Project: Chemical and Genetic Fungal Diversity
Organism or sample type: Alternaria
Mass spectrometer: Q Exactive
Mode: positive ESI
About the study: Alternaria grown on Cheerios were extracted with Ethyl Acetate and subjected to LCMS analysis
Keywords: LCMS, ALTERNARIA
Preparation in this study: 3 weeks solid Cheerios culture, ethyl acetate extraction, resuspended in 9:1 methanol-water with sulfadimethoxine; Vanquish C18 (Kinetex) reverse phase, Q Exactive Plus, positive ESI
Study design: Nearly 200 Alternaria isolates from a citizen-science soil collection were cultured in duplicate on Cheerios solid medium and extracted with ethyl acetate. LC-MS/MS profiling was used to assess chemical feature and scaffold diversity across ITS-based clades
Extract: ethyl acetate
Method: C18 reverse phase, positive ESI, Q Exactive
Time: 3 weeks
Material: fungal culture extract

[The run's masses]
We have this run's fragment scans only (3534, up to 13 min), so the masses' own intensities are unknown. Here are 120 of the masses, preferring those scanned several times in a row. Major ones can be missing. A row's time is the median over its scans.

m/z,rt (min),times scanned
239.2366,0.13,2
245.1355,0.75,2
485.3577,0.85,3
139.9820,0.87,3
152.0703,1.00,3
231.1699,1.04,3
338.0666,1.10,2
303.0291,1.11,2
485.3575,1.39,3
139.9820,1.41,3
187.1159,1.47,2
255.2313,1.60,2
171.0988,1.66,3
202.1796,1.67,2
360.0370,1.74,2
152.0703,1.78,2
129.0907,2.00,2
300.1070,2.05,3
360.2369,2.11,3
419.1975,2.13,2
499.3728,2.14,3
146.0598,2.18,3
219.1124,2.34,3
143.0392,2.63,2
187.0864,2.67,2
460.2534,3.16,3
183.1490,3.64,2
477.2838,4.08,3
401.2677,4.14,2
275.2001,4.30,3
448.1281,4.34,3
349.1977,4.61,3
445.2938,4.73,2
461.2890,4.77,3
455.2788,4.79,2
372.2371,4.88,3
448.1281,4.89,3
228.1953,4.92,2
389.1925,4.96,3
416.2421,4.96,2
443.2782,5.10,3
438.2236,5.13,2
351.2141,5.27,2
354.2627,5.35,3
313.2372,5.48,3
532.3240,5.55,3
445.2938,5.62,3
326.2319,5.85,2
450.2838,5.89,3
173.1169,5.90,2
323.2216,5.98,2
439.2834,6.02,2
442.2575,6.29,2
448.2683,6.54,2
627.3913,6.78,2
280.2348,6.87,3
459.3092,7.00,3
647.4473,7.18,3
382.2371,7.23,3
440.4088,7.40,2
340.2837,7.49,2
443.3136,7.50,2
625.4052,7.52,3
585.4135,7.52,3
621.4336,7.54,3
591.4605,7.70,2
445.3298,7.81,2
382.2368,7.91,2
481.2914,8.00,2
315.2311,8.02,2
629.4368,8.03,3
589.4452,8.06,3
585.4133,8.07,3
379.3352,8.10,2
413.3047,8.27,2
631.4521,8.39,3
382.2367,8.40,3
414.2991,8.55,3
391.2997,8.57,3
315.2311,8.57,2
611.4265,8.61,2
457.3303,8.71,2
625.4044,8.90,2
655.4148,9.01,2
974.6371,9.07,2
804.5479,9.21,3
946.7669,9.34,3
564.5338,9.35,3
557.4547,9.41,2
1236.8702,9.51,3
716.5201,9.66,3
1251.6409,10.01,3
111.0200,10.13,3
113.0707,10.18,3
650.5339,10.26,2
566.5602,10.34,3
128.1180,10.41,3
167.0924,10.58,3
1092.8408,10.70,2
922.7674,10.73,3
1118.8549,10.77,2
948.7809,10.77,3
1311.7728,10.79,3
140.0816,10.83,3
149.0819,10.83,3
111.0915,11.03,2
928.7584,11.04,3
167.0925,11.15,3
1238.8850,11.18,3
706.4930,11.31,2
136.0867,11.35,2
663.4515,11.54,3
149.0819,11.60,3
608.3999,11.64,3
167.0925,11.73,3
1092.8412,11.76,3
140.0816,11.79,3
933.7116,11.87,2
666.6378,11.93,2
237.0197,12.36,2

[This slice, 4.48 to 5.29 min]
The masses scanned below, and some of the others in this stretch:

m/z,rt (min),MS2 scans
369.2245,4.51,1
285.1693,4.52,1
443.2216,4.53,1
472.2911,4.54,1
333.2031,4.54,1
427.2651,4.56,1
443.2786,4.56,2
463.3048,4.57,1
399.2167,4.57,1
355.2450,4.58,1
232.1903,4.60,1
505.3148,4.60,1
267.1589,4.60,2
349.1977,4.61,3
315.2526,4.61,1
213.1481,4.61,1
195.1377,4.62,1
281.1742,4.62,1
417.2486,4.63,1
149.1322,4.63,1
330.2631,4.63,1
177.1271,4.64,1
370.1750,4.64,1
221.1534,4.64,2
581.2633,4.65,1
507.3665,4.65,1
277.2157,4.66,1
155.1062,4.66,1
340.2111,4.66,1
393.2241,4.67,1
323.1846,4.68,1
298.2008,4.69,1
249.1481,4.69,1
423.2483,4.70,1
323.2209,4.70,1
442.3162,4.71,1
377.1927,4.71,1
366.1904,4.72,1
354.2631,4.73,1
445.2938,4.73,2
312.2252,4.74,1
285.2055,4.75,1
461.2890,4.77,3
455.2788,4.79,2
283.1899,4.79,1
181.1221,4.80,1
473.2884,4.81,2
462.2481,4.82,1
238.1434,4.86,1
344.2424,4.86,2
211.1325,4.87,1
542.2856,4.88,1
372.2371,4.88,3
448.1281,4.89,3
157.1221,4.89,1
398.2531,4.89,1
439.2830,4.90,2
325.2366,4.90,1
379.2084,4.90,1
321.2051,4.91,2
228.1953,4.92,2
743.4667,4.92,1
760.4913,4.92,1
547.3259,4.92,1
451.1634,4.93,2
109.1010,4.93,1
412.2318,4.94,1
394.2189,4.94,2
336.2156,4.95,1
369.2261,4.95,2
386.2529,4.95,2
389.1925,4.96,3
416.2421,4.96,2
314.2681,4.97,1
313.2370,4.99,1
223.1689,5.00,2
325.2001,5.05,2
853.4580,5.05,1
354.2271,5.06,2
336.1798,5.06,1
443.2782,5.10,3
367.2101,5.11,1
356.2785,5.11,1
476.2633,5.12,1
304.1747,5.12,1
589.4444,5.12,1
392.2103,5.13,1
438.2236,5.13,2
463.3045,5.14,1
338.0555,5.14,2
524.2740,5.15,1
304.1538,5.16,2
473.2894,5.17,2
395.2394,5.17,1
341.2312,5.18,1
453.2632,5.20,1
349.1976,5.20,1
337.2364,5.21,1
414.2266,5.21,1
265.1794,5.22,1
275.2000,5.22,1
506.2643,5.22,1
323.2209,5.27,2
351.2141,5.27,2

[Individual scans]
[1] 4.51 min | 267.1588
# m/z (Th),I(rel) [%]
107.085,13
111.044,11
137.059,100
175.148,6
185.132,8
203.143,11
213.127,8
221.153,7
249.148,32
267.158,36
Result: The ion is C15H23O4+.
Fragment ions:
  107.085 C8H11+
  111.044 C6H7O2+
  137.059 C8H9O2+
  175.148 C13H19+
  185.132 C14H17+
  203.143 C14H19O+
  213.127 C15H17O+
  221.153 C14H21O2+
  249.148 C15H21O3+
  267.158 C15H23O4+ (precursor)

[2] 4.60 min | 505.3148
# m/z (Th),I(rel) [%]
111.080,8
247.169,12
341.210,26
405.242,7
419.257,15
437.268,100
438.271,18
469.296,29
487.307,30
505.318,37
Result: C29H45O7+; most likely C29H44O7 as [M+H]+. No structure assigned.
Fragment ions:
  111.080 C7H11O+
  247.169 C16H23O2+
  341.210 C22H29O3+
  405.242 C27H33O3+
  419.257 C28H35O3+
  437.268 C28H37O4+
  505.318 C29H45O7+ (precursor)

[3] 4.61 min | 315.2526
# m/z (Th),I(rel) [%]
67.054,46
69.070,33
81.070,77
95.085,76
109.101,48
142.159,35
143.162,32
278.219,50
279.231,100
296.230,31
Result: The ion is C18H35O4+.
Fragment ions:
  67.054 C5H7+
  69.070 C5H9+
  81.070 C6H9+
  95.085 C7H11+
  109.101 C8H13+
  279.231 C18H31O2+

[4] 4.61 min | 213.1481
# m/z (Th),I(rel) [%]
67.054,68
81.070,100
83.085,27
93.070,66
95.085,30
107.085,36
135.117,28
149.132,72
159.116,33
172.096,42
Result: The ion is C12H21O3+.
Fragment ions:
  67.054 C5H7+
  81.070 C6H9+
  83.085 C6H11+
  93.070 C7H9+
  95.085 C7H11+
  107.085 C8H11+
  135.117 C10H15+
  149.132 C11H17+
  159.116 C12H15+

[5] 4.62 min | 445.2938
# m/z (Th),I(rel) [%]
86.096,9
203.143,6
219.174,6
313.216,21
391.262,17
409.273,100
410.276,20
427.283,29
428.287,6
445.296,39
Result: C27H41O5+; most likely C27H40O5 as [M+H]+. No structure assigned.
Fragment ions:
  203.143 C14H19O+
  219.174 C15H23O+
  313.216 C21H29O2+
  391.262 C27H35O2+
  409.273 C27H37O3+
  427.283 C27H39O4+
  445.296 C27H41O5+ (precursor)

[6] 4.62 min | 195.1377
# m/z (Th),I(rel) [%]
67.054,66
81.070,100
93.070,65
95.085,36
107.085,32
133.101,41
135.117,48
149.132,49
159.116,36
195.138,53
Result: The ion is C12H19O2+.
Fragment ions:
  67.054 C5H7+
  81.070 C6H9+
  93.070 C7H9+
  95.085 C7H11+
  107.085 C8H11+
  133.101 C10H13+
  135.117 C10H15+
  149.132 C11H17+
  159.116 C12H15+
  195.138 C12H19O2+ (precursor)

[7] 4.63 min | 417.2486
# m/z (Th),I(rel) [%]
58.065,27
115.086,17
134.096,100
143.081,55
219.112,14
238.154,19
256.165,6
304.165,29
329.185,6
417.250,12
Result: C22H33N4O4+; most likely C22H32N4O4 as [M+H]+. No structure assigned. Class: Carboxylic acids and derivatives.
Fragment ions:
  58.065 C3H8N+
  115.086 C5H11N2O+
  134.096 C9H12N+
  143.081 C6H11N2O2+
  219.112 C12H15N2O2+
  238.154 C12H20N3O2+
  256.165 C12H22N3O3+
  304.165 C16H22N3O3+
  329.185 C19H25N2O3+
  417.250 C22H33N4O4+ (precursor)
Ranked candidates for C22H32N4O4 [M+H]+:
  CC(C)CC1N=C(O)C(C)N(C)C(=O)CN=C(O)C(Cc2ccccc2)N(C)C1=O 0.14
  CC(C)CC1NC(=O)C(Cc2ccccc2)N(C)C(=O)CNC(=O)C(C)N(C)C1=O (in silico) 0.03
  other 0.83

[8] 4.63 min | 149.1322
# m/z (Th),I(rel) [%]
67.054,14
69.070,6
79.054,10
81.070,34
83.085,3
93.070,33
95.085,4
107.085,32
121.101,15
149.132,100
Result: The ion is C11H17+.
Fragment ions:
  67.054 C5H7+
  69.070 C5H9+
  79.054 C6H7+
  81.070 C6H9+
  83.085 C6H11+
  93.070 C7H9+
  95.085 C7H11+
  107.085 C8H11+
  149.132 C11H17+ (precursor)

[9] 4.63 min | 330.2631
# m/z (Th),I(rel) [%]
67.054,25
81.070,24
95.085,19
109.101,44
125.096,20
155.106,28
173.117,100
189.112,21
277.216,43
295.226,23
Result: C18H36NO4+; most likely C18H32O4 as [M+NH4]+. No structure assigned.
Fragment ions:
  67.054 C5H7+
  81.070 C6H9+
  95.085 C7H11+
  109.101 C8H13+
  125.096 C8H13O+
  155.106 C9H15O2+
  173.117 C9H17O3+
  189.112 C9H17O4+
  277.216 C18H29O2+
  295.226 C18H31O3+

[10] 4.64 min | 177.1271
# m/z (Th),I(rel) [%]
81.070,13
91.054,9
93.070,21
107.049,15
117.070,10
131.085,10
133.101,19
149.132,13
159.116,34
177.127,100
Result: The ion is C12H17O+.
Fragment ions:
  81.070 C6H9+
  91.054 C7H7+
  93.070 C7H9+
  107.049 C7H7O+
  117.070 C9H9+
  131.085 C10H11+
  133.101 C10H13+
  149.132 C11H17+
  159.116 C12H15+
  177.127 C12H17O+ (precursor)

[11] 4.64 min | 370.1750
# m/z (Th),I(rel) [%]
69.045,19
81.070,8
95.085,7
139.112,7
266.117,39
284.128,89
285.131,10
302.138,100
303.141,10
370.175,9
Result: Ion formula probably C20H24N3O4+.
Fragment ions:
  69.045 C3H5N2+
  81.070 C6H9+
  95.085 C7H11+
  139.112 C9H15O+
  266.117 C17H16NO2+
  284.128 C17H18NO3+
  302.138 C17H20NO4+
  370.175 C20H24N3O4+ (precursor)

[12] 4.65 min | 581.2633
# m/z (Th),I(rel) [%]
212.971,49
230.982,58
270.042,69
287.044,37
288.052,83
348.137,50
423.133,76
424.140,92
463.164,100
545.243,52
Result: Neutral losses: 2 H2O to 545.243.

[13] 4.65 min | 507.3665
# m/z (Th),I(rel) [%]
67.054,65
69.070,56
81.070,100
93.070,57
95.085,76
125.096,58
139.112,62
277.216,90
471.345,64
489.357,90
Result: The ion is C30H51O6+.
Fragment ions:
  67.054 C5H7+
  69.070 C5H9+
  81.070 C6H9+
  93.070 C7H9+
  95.085 C7H11+
  125.096 C8H13O+
  139.112 C9H15O+
  277.216 C18H29O2+
  471.345 C30H47O4+
  489.357 C30H49O5+

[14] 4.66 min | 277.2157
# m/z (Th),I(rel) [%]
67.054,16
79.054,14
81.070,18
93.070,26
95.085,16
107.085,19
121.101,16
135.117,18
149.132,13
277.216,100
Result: The ion is C18H29O2+.
Fragment ions:
  67.054 C5H7+
  79.054 C6H7+
  81.070 C6H9+
  93.070 C7H9+
  95.085 C7H11+
  107.085 C8H11+
  135.117 C10H15+
  149.132 C11H17+
  277.216 C18H29O2+ (precursor)

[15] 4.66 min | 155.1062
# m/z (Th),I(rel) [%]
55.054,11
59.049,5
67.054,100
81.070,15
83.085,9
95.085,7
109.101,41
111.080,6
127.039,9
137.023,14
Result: The ion is C9H15O2+.
Fragment ions:
  55.054 C4H7+
  59.049 C3H7O+
  67.054 C5H7+
  81.070 C6H9+
  83.085 C6H11+
  95.085 C7H11+
  109.101 C8H13+
  111.080 C7H11O+

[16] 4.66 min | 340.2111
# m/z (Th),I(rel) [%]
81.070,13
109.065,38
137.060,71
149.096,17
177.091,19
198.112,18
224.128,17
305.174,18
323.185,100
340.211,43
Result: C18H30NO5+; most likely C18H26O5 as [M+NH4]+. No structure assigned.
Fragment ions:
  81.070 C6H9+
  109.065 C7H9O+
  137.060 C8H9O2+
  149.096 C10H13O+
  177.091 C11H13O2+
  198.112 C10H16NO3+
  224.128 C12H18NO3+
  305.174 C18H25O4+
  323.185 C18H27O5+
  340.211 C18H30NO5+ (precursor)

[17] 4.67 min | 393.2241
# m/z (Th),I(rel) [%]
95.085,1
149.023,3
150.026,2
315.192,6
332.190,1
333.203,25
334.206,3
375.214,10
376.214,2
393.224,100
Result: C20H34NaO6+; most likely C20H34O6 as [M+Na]+. No structure assigned.
Fragment ions:
  149.023 C8H5O3+
  315.192 C18H28NaO3+
  333.203 C18H30NaO4+
  375.214 C20H32NaO5+
  393.224 C20H34NaO6+ (precursor)

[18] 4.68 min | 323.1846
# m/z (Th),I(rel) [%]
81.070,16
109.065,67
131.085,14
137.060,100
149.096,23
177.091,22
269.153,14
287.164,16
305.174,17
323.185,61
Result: Comes out with scan 16, and together they fit one molecule, C18H26O5, as [M+NH4]+ there and [M+H]+ here. So this ion is probably C18H27O5+.
Fragment ions:
  81.070 C6H9+
  109.065 C7H9O+
  131.085 C10H11+
  137.060 C8H9O2+
  149.096 C10H13O+
  177.091 C11H13O2+
  269.153 C18H21O2+
  287.164 C18H23O3+
  305.174 C18H25O4+
  323.185 C18H27O5+ (precursor)

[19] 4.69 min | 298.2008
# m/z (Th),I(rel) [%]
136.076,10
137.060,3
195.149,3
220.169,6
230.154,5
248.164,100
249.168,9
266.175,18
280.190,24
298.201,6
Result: C16H28NO4+; most likely C16H27NO4 as [M+H]+. No structure assigned.
Fragment ions:
  136.076 C8H10NO+
  220.169 C14H22NO+
  230.154 C15H20NO+
  248.164 C15H22NO2+
  266.175 C15H24NO3+
  280.190 C16H26NO3+
  298.201 C16H28NO4+ (precursor)

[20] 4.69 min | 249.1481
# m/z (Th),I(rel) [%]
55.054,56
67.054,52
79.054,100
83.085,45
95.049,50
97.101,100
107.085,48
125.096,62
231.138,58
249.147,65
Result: The ion is C15H21O3+.
Fragment ions:
  55.054 C4H7+
  67.054 C5H7+
  79.054 C6H7+
  83.085 C6H11+
  95.049 C6H7O+
  97.101 C7H13+
  107.085 C8H11+
  125.096 C8H13O+
  231.138 C15H19O2+
  249.147 C15H21O3+ (precursor)

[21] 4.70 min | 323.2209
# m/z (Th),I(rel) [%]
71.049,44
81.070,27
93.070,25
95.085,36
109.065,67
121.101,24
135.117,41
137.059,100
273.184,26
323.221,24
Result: The ion is C19H31O4+.
Fragment ions:
  71.049 C4H7O+
  81.070 C6H9+
  93.070 C7H9+
  95.085 C7H11+
  109.065 C7H9O+
  135.117 C10H15+
  137.059 C8H9O2+
  273.184 C18H25O2+
  323.221 C19H31O4+ (precursor)

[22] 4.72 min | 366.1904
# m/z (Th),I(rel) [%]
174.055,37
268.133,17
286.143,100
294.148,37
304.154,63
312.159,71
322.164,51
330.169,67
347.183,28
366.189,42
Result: C19H28NO6+; most likely C19H27NO6 as [M+H]+. No structure assigned.
Fragment ions:
  174.055 C10H8NO2+
  268.133 C17H18NO2+
  286.143 C17H20NO3+
  294.148 C19H20NO2+
  304.154 C17H22NO4+
  312.159 C19H22NO3+
  322.164 C17H24NO5+
  330.169 C19H24NO4+
  366.189 C19H28NO6+ (precursor)

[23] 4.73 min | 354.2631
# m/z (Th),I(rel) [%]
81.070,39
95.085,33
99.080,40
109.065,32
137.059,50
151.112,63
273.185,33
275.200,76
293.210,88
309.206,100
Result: The ion is C20H36NO4+.
Fragment ions:
  81.070 C6H9+
  95.085 C7H11+
  99.080 C6H11O+
  109.065 C7H9O+
  137.059 C8H9O2+
  151.112 C10H15O+
  273.185 C18H25O2+
  275.200 C18H27O2+
  293.210 C18H29O3+
  309.206 C18H29O4+

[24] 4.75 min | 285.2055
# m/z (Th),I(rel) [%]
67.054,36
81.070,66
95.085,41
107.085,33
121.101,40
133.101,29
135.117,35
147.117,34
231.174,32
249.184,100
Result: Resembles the [M+H-H2O]+ spectrum of FA 18:2;O3 (m/z 311.2217); the precursor differs by -C2H2. Ion formula C16H29O4+. The link is tentative.
Fragment ions:
  67.054 C5H7+
  81.070 C6H9+
  95.085 C7H11+
  107.085 C8H11+
  133.101 C10H13+
  135.117 C10H15+
  147.117 C11H15+
  231.174 C16H23O+
  249.184 C16H25O2+

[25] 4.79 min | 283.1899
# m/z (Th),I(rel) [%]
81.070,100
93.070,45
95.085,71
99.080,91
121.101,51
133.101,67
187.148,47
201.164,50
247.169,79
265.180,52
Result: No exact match. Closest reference: FA 18:2;O3 ([M+H-H2O]+ 311.2217), shifted by -28.0313 (-C2H4). That gives C16H27O4+. Treat the relationship as a lead only.
Fragment ions:
  81.070 C6H9+
  93.070 C7H9+
  95.085 C7H11+
  133.101 C10H13+
  201.164 C15H21+
  247.169 C16H23O2+
  265.180 C16H25O3+

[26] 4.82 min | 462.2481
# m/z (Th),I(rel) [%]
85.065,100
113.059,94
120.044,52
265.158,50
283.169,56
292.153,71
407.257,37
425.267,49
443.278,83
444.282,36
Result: Ion formula probably C25H36NO7+. A better scan would help confirm this.
Fragment ions:
  85.065 C5H9O+
  113.059 C6H9O2+
  120.044 C7H6NO+
  265.158 C19H21O+
  283.169 C19H23O2+
  292.153 C16H22NO4+

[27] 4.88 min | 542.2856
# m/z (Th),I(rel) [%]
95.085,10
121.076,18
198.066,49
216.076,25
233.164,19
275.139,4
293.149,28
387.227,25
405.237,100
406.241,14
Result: By mass alone: 121.076 C7H9N2+, 95.085 C7H11+.

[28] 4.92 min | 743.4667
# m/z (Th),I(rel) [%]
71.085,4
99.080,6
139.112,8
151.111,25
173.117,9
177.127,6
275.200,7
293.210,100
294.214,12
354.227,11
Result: Candidate ion formulas, none certain: C38H67N2O12+, score 0.35. By mass alone: 173.117 C9H17O3+, 151.111 C10H15O+, 139.112 C9H15O+, 99.080 C6H11O+.

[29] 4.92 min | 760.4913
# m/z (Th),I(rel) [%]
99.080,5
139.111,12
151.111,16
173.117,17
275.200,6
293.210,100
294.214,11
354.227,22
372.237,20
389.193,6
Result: By mass alone: 173.117 C9H17O3+, 151.111 C10H15O+, 139.111 C9H15O+.

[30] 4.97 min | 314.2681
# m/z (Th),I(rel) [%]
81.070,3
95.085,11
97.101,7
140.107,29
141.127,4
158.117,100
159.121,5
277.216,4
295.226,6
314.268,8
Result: C18H36NO3+; most likely C18H35NO3 as [M+H]+. No structure assigned.
Fragment ions:
  95.085 C7H11+
  97.101 C7H13+
  140.107 C8H14NO+
  158.117 C8H16NO2+
  314.268 C18H36NO3+ (precursor)

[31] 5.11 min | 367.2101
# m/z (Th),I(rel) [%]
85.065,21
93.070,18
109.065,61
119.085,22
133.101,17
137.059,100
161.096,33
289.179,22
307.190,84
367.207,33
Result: The ion is C20H31O6+.
Fragment ions:
  85.065 C5H9O+
  93.070 C7H9+
  109.065 C7H9O+
  119.085 C9H11+
  133.101 C10H13+
  137.059 C8H9O2+
  161.096 C11H13O+
  289.179 C18H25O3+
  307.190 C18H27O4+
  367.207 C20H31O6+ (precursor)

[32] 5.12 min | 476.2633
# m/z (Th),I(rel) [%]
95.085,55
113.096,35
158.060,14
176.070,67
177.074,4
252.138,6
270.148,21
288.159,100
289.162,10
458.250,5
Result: C26H38NO7+; most likely C26H37NO7 as [M+H]+. No structure assigned.
Fragment ions:
  95.085 C7H11+
  113.096 C7H13O+
  158.060 C10H8NO+
  176.070 C10H10NO2+
  252.138 C17H18NO+
  270.148 C17H20NO2+
  288.159 C17H22NO3+

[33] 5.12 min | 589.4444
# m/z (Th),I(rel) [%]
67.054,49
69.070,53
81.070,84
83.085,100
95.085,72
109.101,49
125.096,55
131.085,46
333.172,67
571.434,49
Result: The ion is C36H61O6+.
Fragment ions:
  67.054 C5H7+
  69.070 C5H9+
  81.070 C6H9+
  83.085 C6H11+
  95.085 C7H11+
  109.101 C8H13+
  125.096 C8H13O+
  131.085 C10H11+
  571.434 C36H59O5+

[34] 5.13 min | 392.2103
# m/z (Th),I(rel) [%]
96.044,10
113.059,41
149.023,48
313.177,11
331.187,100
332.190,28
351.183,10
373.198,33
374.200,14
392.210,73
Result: By mass alone: 113.059 C6H9O2+, 96.044 C5H6NO+.

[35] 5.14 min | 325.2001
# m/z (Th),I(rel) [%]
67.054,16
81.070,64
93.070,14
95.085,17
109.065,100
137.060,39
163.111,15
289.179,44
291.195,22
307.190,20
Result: The ion is C18H29O5+.
Fragment ions:
  67.054 C5H7+
  81.070 C6H9+
  93.070 C7H9+
  95.085 C7H11+
  109.065 C7H9O+
  137.060 C8H9O2+
  163.111 C11H15O+
  289.179 C18H25O3+
  307.190 C18H27O4+

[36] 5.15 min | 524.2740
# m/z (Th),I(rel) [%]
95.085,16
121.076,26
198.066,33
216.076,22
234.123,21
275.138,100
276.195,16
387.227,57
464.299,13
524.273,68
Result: Ion formula probably C29H38N3O6+. Another ion of the same compound would help confirm this.
Fragment ions:
  95.085 C7H11+
  121.076 C7H9N2+
  198.066 C11H8N3O+
  216.076 C11H10N3O2+
  234.123 C12H16N3O2+
  275.138 C15H19N2O3+
  276.195 C17H26NO2+
  387.227 C22H31N2O4+
  524.273 C29H38N3O6+ (precursor)

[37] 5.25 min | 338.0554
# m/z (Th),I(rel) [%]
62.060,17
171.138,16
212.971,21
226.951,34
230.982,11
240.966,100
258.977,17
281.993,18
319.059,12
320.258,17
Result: Likely inorganic or metal-containing ion. A better scan would help confirm this.

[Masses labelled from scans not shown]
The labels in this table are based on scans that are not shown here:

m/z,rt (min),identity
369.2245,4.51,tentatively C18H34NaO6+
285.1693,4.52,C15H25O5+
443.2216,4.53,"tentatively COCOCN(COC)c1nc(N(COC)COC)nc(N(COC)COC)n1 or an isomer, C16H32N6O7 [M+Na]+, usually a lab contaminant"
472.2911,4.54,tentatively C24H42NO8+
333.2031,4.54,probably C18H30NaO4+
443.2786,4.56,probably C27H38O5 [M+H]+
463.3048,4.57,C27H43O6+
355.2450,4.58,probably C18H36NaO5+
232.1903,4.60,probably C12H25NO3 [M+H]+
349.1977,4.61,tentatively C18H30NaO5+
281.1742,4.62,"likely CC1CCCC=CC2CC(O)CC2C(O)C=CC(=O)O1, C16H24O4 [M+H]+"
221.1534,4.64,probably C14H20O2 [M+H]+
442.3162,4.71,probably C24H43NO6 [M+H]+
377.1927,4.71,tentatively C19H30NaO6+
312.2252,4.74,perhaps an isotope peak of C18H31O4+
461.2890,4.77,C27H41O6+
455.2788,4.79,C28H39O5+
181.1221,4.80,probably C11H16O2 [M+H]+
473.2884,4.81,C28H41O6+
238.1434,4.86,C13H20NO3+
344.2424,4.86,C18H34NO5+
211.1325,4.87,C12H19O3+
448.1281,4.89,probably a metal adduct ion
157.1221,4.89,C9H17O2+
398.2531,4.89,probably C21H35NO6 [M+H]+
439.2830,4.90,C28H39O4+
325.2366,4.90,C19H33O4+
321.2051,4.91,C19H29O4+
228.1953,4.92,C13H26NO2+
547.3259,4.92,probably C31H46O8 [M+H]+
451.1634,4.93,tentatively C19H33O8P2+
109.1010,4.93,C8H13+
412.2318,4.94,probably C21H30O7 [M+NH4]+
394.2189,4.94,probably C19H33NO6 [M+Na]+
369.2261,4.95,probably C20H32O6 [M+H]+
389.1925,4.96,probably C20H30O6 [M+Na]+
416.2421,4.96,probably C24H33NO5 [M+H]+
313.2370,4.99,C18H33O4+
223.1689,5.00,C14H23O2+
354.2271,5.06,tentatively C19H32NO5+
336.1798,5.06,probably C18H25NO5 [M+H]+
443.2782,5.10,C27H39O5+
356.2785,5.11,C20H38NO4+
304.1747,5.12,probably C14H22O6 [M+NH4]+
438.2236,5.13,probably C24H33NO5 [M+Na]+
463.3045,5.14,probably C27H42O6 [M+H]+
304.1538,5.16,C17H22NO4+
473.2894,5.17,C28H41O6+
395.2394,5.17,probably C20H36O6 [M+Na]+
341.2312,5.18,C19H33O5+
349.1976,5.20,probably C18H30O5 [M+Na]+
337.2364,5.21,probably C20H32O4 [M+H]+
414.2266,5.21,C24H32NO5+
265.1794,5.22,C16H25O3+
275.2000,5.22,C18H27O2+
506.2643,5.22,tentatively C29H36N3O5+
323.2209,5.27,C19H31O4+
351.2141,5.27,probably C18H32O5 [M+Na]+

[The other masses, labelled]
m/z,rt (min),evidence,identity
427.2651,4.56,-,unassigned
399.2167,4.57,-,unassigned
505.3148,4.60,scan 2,probably C29H44O7 [M+H]+
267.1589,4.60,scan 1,C15H23O4+
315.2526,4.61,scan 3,C18H35O4+
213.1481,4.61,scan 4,C12H21O3+
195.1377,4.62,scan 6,C12H19O2+
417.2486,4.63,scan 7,probably C22H32N4O4 [M+H]+
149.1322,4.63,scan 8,C11H17+
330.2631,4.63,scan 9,probably C18H32O4 [M+NH4]+
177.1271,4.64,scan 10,C12H17O+
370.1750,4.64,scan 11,tentatively C20H24N3O4+
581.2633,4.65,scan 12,unassigned
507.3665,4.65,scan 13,C30H51O6+
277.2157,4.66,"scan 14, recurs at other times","C18H29O2+ (perhaps background, or a peak's tail)"
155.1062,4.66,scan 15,C9H15O2+
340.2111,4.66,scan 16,probably C18H26O5 [M+NH4]+
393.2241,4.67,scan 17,probably C20H34O6 [M+Na]+
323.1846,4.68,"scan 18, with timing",probably [M+H]+ of the molecule that gives 340.2111 (C18H26O5)
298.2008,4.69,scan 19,probably C16H27NO4 [M+H]+
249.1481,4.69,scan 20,C15H21O3+
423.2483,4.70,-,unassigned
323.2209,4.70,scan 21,C19H31O4+
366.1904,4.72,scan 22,probably C19H27NO6 [M+H]+
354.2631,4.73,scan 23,C20H36NO4+
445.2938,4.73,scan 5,probably C27H40O5 [M+H]+
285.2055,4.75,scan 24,C16H29O4+
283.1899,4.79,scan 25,C16H27O4+
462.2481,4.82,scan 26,tentatively C25H36NO7+
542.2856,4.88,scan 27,unassigned
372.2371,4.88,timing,probably [M+H]+ of the molecule that gives 394.2189 (C19H33NO6)
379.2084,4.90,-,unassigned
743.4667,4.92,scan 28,unassigned
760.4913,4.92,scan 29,unassigned
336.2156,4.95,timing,probably [M+H-2H2O]+ of the molecule that gives 394.2189 (C19H33NO6)
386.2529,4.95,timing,probably [M+NH4]+ of the molecule that gives 369.2261 (C20H32O6)
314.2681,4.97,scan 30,probably C18H35NO3 [M+H]+
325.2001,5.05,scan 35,C18H29O5+
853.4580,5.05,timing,probably [2M+Na]+ of the molecule that gives 438.2236 (C24H33NO5)
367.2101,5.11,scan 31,C20H31O6+
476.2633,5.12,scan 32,probably C26H37NO7 [M+H]+
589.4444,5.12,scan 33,C36H61O6+
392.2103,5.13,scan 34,unassigned
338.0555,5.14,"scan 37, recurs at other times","probably an inorganic or metal-containing ion (perhaps background, or a peak's tail)"
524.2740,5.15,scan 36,tentatively C29H38N3O6+
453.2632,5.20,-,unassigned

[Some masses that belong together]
- At 4.66 min, 2 masses probably come from one molecule, C18H26O5: 340.2111 [M+NH4]+ and 323.1846 [M+H]+.
- At 4.94 min, 3 masses probably come from one molecule, C19H33NO6: 394.2189 [M+Na]+, 372.2371 [M+H]+ and 336.2156 [M+H-2H2O]+.
- At 4.95 min, 2 masses probably come from one molecule, C20H32O6: 369.2261 [M+H]+ and 386.2529 [M+NH4]+.
- At 5.13 min, 2 masses probably come from one molecule, C24H33NO5: 438.2236 [M+Na]+ and 853.4580 [2M+Na]+.